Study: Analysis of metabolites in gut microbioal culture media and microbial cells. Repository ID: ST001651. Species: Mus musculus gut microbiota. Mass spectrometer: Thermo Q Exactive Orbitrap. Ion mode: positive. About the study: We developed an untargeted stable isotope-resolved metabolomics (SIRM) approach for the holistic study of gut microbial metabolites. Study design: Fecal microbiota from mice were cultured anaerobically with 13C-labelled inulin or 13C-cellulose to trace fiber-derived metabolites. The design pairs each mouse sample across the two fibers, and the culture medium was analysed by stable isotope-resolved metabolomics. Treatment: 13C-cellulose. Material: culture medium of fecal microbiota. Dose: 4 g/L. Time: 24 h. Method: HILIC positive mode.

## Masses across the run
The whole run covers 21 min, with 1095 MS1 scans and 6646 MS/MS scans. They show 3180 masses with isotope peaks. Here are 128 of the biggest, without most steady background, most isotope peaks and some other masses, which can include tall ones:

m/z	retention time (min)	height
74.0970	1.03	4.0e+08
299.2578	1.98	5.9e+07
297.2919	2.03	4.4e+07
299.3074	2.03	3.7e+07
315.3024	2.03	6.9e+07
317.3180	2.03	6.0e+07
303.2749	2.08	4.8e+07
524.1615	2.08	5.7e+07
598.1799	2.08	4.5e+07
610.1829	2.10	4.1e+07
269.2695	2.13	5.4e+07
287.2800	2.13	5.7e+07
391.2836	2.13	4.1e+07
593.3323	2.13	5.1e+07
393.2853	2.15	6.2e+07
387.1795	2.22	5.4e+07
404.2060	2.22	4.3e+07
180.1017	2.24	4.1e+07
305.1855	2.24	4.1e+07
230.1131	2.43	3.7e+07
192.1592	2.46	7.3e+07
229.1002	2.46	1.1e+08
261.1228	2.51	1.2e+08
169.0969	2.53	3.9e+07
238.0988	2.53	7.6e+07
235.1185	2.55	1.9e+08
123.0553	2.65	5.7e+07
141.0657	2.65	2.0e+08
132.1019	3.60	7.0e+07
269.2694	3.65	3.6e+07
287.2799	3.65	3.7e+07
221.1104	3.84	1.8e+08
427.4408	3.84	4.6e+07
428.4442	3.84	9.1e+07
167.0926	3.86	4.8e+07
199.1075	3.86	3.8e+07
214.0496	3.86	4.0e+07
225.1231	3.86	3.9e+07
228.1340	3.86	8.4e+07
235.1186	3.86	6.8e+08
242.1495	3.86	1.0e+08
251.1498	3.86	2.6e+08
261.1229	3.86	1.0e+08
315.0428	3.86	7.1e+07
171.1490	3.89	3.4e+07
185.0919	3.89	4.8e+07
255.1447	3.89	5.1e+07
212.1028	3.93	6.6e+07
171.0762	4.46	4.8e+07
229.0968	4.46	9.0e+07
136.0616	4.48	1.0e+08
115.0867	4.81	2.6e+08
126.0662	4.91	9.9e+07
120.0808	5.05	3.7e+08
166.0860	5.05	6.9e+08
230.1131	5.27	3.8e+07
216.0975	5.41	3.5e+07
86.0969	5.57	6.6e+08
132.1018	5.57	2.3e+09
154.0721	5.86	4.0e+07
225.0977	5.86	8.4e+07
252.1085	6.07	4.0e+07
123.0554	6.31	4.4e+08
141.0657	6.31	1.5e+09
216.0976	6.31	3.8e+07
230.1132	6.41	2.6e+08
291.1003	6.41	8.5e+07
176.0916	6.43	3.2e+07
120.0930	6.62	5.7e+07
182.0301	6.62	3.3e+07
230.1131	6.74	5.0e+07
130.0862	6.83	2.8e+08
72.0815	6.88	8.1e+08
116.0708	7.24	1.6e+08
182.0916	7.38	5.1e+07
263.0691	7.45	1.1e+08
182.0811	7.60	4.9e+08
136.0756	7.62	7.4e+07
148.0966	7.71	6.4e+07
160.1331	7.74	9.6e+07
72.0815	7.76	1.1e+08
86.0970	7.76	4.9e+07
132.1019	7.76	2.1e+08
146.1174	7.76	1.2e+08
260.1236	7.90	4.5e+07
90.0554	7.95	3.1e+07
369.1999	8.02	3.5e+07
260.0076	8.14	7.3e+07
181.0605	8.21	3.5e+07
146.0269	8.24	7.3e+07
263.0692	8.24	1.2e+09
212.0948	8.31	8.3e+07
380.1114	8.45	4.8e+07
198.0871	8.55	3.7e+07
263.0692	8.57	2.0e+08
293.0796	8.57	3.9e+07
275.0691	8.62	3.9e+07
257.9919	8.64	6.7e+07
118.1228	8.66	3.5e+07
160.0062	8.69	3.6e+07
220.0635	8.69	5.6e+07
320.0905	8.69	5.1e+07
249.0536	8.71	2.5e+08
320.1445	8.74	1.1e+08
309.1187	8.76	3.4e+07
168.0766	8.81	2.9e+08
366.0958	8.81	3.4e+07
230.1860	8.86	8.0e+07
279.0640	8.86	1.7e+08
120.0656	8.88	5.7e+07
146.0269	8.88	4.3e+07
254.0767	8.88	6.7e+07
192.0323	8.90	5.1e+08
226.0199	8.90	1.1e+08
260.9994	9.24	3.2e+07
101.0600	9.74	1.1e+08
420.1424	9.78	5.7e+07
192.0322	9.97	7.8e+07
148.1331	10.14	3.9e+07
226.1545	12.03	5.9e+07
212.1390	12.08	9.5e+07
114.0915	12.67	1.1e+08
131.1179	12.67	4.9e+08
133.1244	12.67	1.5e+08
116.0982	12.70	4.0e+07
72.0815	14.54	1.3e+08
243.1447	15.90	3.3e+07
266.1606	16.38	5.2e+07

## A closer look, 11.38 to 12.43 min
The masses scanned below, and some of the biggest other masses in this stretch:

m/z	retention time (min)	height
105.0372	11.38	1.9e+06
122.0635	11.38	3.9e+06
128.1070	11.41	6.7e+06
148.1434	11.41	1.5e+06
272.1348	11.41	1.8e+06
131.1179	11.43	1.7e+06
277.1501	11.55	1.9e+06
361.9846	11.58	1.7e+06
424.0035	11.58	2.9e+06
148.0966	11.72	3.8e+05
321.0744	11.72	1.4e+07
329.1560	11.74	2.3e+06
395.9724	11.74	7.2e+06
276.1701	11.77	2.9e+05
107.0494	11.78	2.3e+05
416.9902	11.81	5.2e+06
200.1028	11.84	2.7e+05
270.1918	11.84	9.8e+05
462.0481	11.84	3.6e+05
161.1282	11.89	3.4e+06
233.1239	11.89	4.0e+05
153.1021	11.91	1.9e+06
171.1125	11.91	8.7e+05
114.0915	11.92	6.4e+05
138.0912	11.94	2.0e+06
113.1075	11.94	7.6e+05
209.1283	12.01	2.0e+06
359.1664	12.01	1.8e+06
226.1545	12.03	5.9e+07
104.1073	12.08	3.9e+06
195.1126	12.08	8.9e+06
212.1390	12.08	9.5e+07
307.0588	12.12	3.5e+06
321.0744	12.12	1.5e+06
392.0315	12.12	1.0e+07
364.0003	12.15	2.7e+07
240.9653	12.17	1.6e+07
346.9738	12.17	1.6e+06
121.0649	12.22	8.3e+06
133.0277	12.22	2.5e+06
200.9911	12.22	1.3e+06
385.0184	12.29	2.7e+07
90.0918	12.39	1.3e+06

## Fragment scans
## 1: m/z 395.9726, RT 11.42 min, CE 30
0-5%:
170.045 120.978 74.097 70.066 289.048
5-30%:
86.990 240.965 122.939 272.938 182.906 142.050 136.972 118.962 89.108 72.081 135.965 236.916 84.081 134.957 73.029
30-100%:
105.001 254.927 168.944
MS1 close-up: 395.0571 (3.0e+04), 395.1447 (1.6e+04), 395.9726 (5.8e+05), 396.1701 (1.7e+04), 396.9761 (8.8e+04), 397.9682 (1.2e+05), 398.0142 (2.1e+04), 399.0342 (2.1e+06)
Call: Likely inorganic or metal-containing ion. (p = 0.80)

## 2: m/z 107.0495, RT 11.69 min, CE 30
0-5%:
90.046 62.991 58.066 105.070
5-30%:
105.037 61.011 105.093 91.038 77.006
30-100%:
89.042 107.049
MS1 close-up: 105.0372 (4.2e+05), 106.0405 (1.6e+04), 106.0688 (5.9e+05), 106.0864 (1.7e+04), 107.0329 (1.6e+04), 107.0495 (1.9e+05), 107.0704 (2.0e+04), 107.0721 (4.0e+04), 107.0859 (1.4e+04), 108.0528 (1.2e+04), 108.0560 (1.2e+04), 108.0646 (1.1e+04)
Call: Tentative composition C7H7O+.

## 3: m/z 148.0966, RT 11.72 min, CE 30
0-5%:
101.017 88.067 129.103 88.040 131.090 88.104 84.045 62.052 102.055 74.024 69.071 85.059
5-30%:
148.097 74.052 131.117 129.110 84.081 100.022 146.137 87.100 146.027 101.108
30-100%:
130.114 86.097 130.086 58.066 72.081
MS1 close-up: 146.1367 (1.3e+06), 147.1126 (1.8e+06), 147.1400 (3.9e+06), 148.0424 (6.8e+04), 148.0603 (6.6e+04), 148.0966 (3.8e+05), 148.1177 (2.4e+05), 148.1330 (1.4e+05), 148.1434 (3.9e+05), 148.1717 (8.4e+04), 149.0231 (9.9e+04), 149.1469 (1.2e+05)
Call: Composition C6H14NO3+; not identified further. (p = 0.98) The spectrum may be mixed.
Fragment ions: 58.066: C3H8N+ (C3H6O3 lost); 72.081: C4H10N+ (C2H4O3 lost); 84.081: C5H10N+ (CH2O2 + H2O lost); 86.097: C5H12N+ (CH2O3 lost); 130.086: C6H12NO2+ (H2O lost); 148.097: C6H14NO3+ (precursor)

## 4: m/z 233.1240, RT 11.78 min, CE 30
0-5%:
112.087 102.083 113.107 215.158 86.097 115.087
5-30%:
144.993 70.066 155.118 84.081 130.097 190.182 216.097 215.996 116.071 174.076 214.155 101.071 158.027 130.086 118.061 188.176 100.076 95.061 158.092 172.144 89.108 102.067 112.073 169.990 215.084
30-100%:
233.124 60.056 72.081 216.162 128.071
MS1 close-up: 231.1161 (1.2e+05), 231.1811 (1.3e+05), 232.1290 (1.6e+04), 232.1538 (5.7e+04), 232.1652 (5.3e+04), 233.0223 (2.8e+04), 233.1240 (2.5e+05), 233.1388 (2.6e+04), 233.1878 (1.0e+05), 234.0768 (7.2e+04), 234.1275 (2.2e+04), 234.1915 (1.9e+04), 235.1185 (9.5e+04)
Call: Likely formula C8H16N4O4 ([M+H]+, ion C8H17N4O4+). (p = 0.78).
Fragment ions: 70.066: C4H8N+; 72.081: C4H10N+; 84.081: C5H10N+; 86.097: C5H12N+; 89.108: C4H13N2+; 95.061: C5H7N2+; 100.076: C5H10NO+; 101.071: C4H9N2O+; 102.067: C3H8N3O+; 112.087: C5H10N3+; 113.107: C6H13N2+; 115.087: C5H11N2O+; 116.071: C5H10NO2+; 118.061: C3H8N3O2+; 128.071: C6H10NO2+; 130.086: C6H12NO2+; 130.097: C5H12N3O+; 158.092: C6H12N3O2+ (C2H5NO2 lost); 174.076: C7H12NO4+ (CH5N3 lost); 216.097: C8H14N3O4+ (NH3 lost); 233.124: C8H17N4O4+ (precursor)

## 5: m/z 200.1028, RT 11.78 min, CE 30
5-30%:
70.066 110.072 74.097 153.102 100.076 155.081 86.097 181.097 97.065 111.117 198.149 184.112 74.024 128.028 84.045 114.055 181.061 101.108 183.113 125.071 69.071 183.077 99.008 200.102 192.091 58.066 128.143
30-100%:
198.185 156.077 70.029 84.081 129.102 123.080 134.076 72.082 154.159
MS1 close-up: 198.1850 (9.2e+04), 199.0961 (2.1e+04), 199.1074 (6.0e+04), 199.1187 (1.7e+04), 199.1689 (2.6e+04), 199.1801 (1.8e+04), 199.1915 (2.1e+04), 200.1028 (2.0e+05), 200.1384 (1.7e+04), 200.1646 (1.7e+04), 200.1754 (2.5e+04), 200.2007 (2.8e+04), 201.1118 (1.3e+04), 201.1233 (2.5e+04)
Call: Tentative composition C8H14N3O3+. This spectrum alone may not be enough to confirm it. (p = 0.77).
Possible structures for C8H13N3O3 [M+H]+ (probability): 19% 3-[(2S,5S)-5-methyl-3,6-dioxopiperazin-2-yl]propanamide, CC1NC(=O)C(CCC(N)=O)NC1=O; 81% not listed
Fragment ions: 58.066: C3H8N+; 69.071: C5H9+; 70.029: C3H4NO+; 70.066: C4H8N+; 72.082: C4H10N+; 74.024: C2H4NO2+; 74.097: C4H12N+; 84.045: C4H6NO+; 84.081: C5H10N+; 86.097: C5H12N+; 97.065: C6H9O+; 99.008: C4H3O3+; 100.076: C5H10NO+; 101.108: C5H13N2+ (C3HNO3 lost); 110.072: C5H8N3+ (C3H6O3 lost); 114.055: C5H8NO2+ (C3H6N2O lost); 125.071: C6H9N2O+ (C2H5NO2 lost); 129.102: C6H13N2O+ (C2HNO2 lost); 155.081: C7H11N2O2+ (CH3NO lost); 156.077: C6H10N3O2+ (C2H4O lost); 183.077: C8H11N2O3+ (NH3 lost); 200.102: C8H14N3O3+ (precursor)

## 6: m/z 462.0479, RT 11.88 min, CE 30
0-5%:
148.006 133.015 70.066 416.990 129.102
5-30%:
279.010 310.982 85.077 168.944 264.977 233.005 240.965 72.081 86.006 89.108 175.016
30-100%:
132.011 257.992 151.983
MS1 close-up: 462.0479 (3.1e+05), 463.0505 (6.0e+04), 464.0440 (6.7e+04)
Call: Low-mass fragments fit 89.108 C4H13N2+, 85.077 C4H9N2+, 72.081 C4H10N+. Ranked ion formulas (unconfirmed): C12H20N3O12S2+, score 0.18; C14H17N5O9PS+, score 0.17. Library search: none.

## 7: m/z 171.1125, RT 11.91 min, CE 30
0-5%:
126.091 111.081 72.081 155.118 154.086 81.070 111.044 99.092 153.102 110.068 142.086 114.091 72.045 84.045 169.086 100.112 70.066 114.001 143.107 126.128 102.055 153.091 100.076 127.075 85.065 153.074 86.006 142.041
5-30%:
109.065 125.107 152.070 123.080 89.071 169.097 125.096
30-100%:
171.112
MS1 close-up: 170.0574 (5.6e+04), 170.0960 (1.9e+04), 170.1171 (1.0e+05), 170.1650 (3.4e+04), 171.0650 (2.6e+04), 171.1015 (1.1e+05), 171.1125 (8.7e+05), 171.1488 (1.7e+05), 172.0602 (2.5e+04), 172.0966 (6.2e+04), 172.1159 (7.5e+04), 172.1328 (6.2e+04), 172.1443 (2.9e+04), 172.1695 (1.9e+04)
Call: Composition C8H15N2O2+; not identified further. (p = 0.99).
Fragment ions: 70.066: C4H8N+; 72.045: C3H6NO+ (C5H9NO lost); 72.081: C4H10N+ (C4H5NO2 lost); 81.070: C6H9+ (C2H6N2O2 lost); 84.045: C4H6NO+ (C4H9NO lost); 85.065: C5H9O+ (C3H6N2O lost); 89.071: C3H9N2O+ (C5H6O lost); 99.092: C5H11N2+ (C3H4O2 lost); 100.076: C5H10NO+ (C3H5NO lost); 100.112: C6H14N+ (C2HNO2 lost); 102.055: C4H8NO2+ (C4H7N lost); 109.065: C7H9O+ (CH6N2O lost); 111.044: C6H7O2+ (C2H8N2 lost); 111.081: C7H11O+ (CH4N2O lost); 114.091: C6H12NO+ (C2H3NO lost); 125.107: C7H13N2+ (CH2O2 lost); 126.091: C7H12NO+ (CH3NO lost); 127.075: C7H11O2+ (CH4N2 lost); 142.086: C7H12NO2+ (CH3N lost); 153.102: C8H13N2O+ (H2O lost); 154.086: C8H12NO2+ (NH3 lost); 171.112: C8H15N2O2+ (precursor)

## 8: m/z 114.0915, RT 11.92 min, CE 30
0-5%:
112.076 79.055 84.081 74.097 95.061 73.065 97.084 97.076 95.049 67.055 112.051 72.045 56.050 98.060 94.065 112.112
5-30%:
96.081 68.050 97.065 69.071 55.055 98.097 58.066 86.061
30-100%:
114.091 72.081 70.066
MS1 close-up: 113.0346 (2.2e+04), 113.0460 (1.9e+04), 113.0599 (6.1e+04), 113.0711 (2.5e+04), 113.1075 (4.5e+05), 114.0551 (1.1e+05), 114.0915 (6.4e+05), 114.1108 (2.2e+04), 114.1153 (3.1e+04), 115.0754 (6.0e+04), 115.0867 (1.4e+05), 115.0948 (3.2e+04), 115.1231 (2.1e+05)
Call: Composition C6H12NO+; not identified further. (p = 1.00).
Fragment ions: 55.055: C4H7+ (C2H5NO lost); 58.066: C3H8N+ (C3H4O lost); 68.050: C4H6N+ (C2H6O lost); 69.071: C5H9+ (CH3NO lost); 70.066: C4H8N+ (C2H4O lost); 72.081: C4H10N+ (C2H2O lost); 73.065: C4H9O+ (C2H3N lost); 79.055: C6H7+ (H2O + NH3 lost); 84.081: C5H10N+ (CH2O lost); 86.061: C4H8NO+ (C2H4 lost); 96.081: C6H10N+ (H2O lost); 97.065: C6H9O+ (NH3 lost); 114.091: C6H12NO+ (precursor)

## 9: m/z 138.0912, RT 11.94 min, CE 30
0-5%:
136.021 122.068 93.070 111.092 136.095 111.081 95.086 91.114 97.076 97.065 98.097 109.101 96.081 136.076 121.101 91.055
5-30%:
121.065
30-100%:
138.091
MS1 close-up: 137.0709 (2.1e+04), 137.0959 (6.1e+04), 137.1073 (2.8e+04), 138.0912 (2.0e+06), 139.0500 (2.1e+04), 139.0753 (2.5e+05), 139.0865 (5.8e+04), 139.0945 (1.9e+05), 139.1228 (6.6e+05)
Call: Composition C8H12NO+; not identified further. (p = 1.00).
Fragment ions: 93.070: C7H9+ (CH3NO lost); 95.086: C7H11+ (HNCO lost); 97.065: C6H9O+ (C2H3N lost); 111.081: C7H11O+ (HCN lost); 121.065: C8H9O+ (NH3 lost); 138.091: C8H12NO+ (precursor)

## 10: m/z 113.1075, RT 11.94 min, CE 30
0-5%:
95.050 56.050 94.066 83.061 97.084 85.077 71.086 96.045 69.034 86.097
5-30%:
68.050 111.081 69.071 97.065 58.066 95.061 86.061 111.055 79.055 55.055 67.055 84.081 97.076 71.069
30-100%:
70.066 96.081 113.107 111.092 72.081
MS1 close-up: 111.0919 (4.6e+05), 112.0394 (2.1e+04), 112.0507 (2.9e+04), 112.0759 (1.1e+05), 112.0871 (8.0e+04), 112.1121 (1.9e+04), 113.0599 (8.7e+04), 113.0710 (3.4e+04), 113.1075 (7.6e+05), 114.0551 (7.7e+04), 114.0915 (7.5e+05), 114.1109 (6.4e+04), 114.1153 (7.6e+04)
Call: Composition C6H13N2+; not identified further. (p = 0.98).
Fragment ions: 55.055: C4H7+ (C2H6N2 lost); 56.050: C3H6N+ (C3H7N lost); 58.066: C3H8N+ (C3H5N lost); 67.055: C5H7+ (CH6N2 lost); 68.050: C4H6N+ (C2H7N lost); 69.071: C5H9+ (CH4N2 lost); 70.066: C4H8N+ (C2H5N lost); 72.081: C4H10N+ (C2H3N lost); 83.061: C4H7N2+ (C2H6 lost); 84.081: C5H10N+ (CH3N lost); 96.081: C6H10N+ (NH3 lost); 97.076: C5H9N2+ (CH4 lost); 113.107: C6H13N2+ (precursor)

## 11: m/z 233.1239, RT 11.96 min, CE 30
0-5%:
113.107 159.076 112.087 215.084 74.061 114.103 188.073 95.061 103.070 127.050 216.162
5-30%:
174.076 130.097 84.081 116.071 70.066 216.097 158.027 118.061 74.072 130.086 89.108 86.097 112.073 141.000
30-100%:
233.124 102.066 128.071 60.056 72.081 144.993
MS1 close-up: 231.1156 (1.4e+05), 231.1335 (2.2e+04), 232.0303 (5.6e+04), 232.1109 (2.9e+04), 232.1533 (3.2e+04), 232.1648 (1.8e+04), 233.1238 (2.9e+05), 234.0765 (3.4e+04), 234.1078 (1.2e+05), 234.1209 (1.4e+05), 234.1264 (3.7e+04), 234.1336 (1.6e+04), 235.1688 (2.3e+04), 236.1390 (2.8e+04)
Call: Likely formula C8H16N4O4 ([M+H]+, ion C8H17N4O4+). (p = 0.84).
Possible structures for C8H16N4O4 [M+H]+ (probability): 13% 5-carbamimidamido-2-(carboxymethylamino)pentanoic acid, N=C(N)NCCCC(NCC(=O)O)C(=O)O; 87% not listed
Fragment ions: 70.066: C4H8N+; 72.081: C4H10N+; 84.081: C5H10N+; 86.097: C5H12N+; 89.108: C4H13N2+; 102.066: C3H8N3O+; 112.087: C5H10N3+; 113.107: C6H13N2+; 116.071: C5H10NO2+; 118.061: C3H8N3O2+; 128.071: C6H10NO2+; 130.086: C6H12NO2+; 130.097: C5H12N3O+; 159.076: C6H11N2O3+ (C2H6N2O lost); 174.076: C7H12NO4+ (CH5N3 lost); 216.097: C8H14N3O4+ (NH3 lost); 233.124: C8H17N4O4+ (precursor)

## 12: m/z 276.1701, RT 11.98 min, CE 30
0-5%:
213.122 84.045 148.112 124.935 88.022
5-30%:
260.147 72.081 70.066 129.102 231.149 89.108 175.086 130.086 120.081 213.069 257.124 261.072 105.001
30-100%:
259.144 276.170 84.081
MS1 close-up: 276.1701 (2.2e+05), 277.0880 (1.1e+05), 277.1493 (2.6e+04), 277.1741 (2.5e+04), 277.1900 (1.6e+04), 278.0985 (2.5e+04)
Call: Level 4: C15H21N3O2 | [M+H]+.
Fragment ions: 70.066: C4H8N+; 72.081: C4H10N+; 84.081: C5H10N+; 89.108: C4H13N2+; 120.081: C8H10N+; 129.102: C6H13N2O+; 130.086: C6H12NO2+; 175.086: C10H11N2O+; 231.149: C14H19N2O+ (CH3NO lost); 259.144: C15H19N2O2+ (NH3 lost); 276.170: C15H22N3O2+ (precursor)

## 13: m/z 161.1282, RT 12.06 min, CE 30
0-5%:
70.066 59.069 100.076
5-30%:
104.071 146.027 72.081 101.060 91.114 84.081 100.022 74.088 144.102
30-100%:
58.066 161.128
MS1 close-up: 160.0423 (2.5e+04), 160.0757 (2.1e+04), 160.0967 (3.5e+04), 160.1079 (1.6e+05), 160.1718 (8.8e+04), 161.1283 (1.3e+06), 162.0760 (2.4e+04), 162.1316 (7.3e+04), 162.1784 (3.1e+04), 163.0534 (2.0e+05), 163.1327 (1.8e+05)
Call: Composition C7H17N2O2+; not identified further. (p = 1.00).
Fragment ions: 58.066: C3H8N+; 70.066: C4H8N+ (C3H9NO2 lost); 72.081: C4H10N+ (C3H7NO2 lost); 84.081: C5H10N+ (C2H7NO2 lost); 101.060: C5H9O2+ (C2H8N2 lost); 104.071: C4H10NO2+ (C3H7N lost); 144.102: C7H14NO2+ (NH3 lost); 161.128: C7H17N2O2+ (precursor)

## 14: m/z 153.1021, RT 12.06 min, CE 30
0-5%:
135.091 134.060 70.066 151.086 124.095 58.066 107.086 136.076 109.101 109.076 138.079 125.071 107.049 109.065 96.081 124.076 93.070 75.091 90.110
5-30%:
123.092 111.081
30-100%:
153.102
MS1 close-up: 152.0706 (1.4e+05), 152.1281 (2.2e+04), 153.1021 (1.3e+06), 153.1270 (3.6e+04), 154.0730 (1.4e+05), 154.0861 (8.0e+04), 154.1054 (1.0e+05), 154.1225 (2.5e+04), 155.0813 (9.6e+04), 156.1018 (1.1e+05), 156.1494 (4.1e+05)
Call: Composition C8H13N2O+; not identified further. (p = 0.98).
Fragment ions: 58.066: C3H8N+ (C5H5NO lost); 70.066: C4H8N+ (C4H5NO lost); 111.081: C7H11O+ (CH2N2 lost); 123.092: C7H11N2+ (CH2O lost); 135.091: C8H11N2+ (H2O lost); 136.076: C8H10NO+ (NH3 lost); 153.102: C8H13N2O+ (precursor)

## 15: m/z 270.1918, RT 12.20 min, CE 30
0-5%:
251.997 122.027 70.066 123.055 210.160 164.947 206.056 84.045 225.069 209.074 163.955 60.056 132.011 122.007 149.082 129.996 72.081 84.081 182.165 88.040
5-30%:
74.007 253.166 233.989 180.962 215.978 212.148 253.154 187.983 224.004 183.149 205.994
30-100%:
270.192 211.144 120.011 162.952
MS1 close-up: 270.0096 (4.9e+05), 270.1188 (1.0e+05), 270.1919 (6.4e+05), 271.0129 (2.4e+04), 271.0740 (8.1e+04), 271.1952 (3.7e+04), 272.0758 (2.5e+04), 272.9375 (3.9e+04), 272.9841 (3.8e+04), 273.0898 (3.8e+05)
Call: Tentative composition C12H24N5O2+. This scan alone may not settle the call.

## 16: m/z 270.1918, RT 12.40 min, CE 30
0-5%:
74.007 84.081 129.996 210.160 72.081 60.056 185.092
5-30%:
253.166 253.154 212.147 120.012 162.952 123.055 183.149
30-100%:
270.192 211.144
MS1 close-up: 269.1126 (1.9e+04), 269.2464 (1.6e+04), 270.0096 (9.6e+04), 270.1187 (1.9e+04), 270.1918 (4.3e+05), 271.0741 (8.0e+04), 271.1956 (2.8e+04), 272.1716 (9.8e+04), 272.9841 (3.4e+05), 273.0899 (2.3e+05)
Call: [M+H]+ of C12H23N5O2; a weak lead is cyclo(L-Leu-Arg), CC(C)CC1NC(=O)C(CCCNC(=N)N)NC1=O or something close to it. (p = 0.51).
Fragment ions: 72.081: C4H10N+; 84.081: C5H10N+; 123.055: C6H7N2O+; 183.149: C10H19N2O+ (C2H5N3O lost); 210.160: C11H20N3O+ (CH4N2O lost); 211.144: C11H19N2O2+ (CH5N3 lost); 253.166: C12H21N4O2+ (NH3 lost); 270.192: C12H24N5O2+ (precursor)

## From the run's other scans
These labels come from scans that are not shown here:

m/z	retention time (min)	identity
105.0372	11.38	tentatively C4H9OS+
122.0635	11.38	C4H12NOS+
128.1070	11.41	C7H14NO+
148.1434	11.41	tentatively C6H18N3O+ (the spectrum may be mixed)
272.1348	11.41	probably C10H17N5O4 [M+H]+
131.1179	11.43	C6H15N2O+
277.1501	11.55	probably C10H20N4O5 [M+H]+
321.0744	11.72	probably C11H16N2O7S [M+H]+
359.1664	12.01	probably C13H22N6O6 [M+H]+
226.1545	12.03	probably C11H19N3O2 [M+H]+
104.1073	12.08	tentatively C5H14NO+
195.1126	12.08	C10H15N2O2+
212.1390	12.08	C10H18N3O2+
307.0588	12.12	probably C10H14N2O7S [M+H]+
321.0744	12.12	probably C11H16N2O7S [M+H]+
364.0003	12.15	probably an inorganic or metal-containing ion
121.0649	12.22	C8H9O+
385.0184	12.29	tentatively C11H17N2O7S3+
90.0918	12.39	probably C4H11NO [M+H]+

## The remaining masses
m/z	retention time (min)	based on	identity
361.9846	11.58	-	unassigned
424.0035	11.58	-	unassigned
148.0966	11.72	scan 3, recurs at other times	C6H14NO3+ (the spectrum may be mixed) (perhaps background, or a peak's tail)
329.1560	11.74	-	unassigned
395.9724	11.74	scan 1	probably an inorganic or metal-containing ion
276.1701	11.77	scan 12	probably C15H21N3O2 [M+H]+
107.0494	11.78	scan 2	tentatively C7H7O+
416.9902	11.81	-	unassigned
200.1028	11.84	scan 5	tentatively C8H14N3O3+
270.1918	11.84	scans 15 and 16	tentatively cyclo(L-Leu-Arg) or an isomer, C12H23N5O2 [M+H]+
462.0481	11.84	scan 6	unassigned
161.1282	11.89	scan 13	C7H17N2O2+
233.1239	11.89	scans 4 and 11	probably C8H16N4O4 [M+H]+
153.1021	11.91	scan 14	C8H13N2O+
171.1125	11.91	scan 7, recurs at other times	C8H15N2O2+ (perhaps background, or a peak's tail)
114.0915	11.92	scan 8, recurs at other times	C6H12NO+ (perhaps background, or a peak's tail)
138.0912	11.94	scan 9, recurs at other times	C8H12NO+ (perhaps background, or a peak's tail)
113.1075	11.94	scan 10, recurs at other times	C6H13N2+ (perhaps background, or a peak's tail)
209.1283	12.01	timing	probably [M+H-NH3]+ of the molecule that gives 226.1545 (C11H19N3O2)
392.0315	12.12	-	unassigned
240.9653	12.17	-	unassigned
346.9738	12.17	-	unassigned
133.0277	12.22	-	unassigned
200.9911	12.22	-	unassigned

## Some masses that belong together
- At 12.03 min, 2 masses probably come from one molecule, C11H19N3O2: 226.1545 [M+H]+ and 209.1283 [M+H-NH3]+.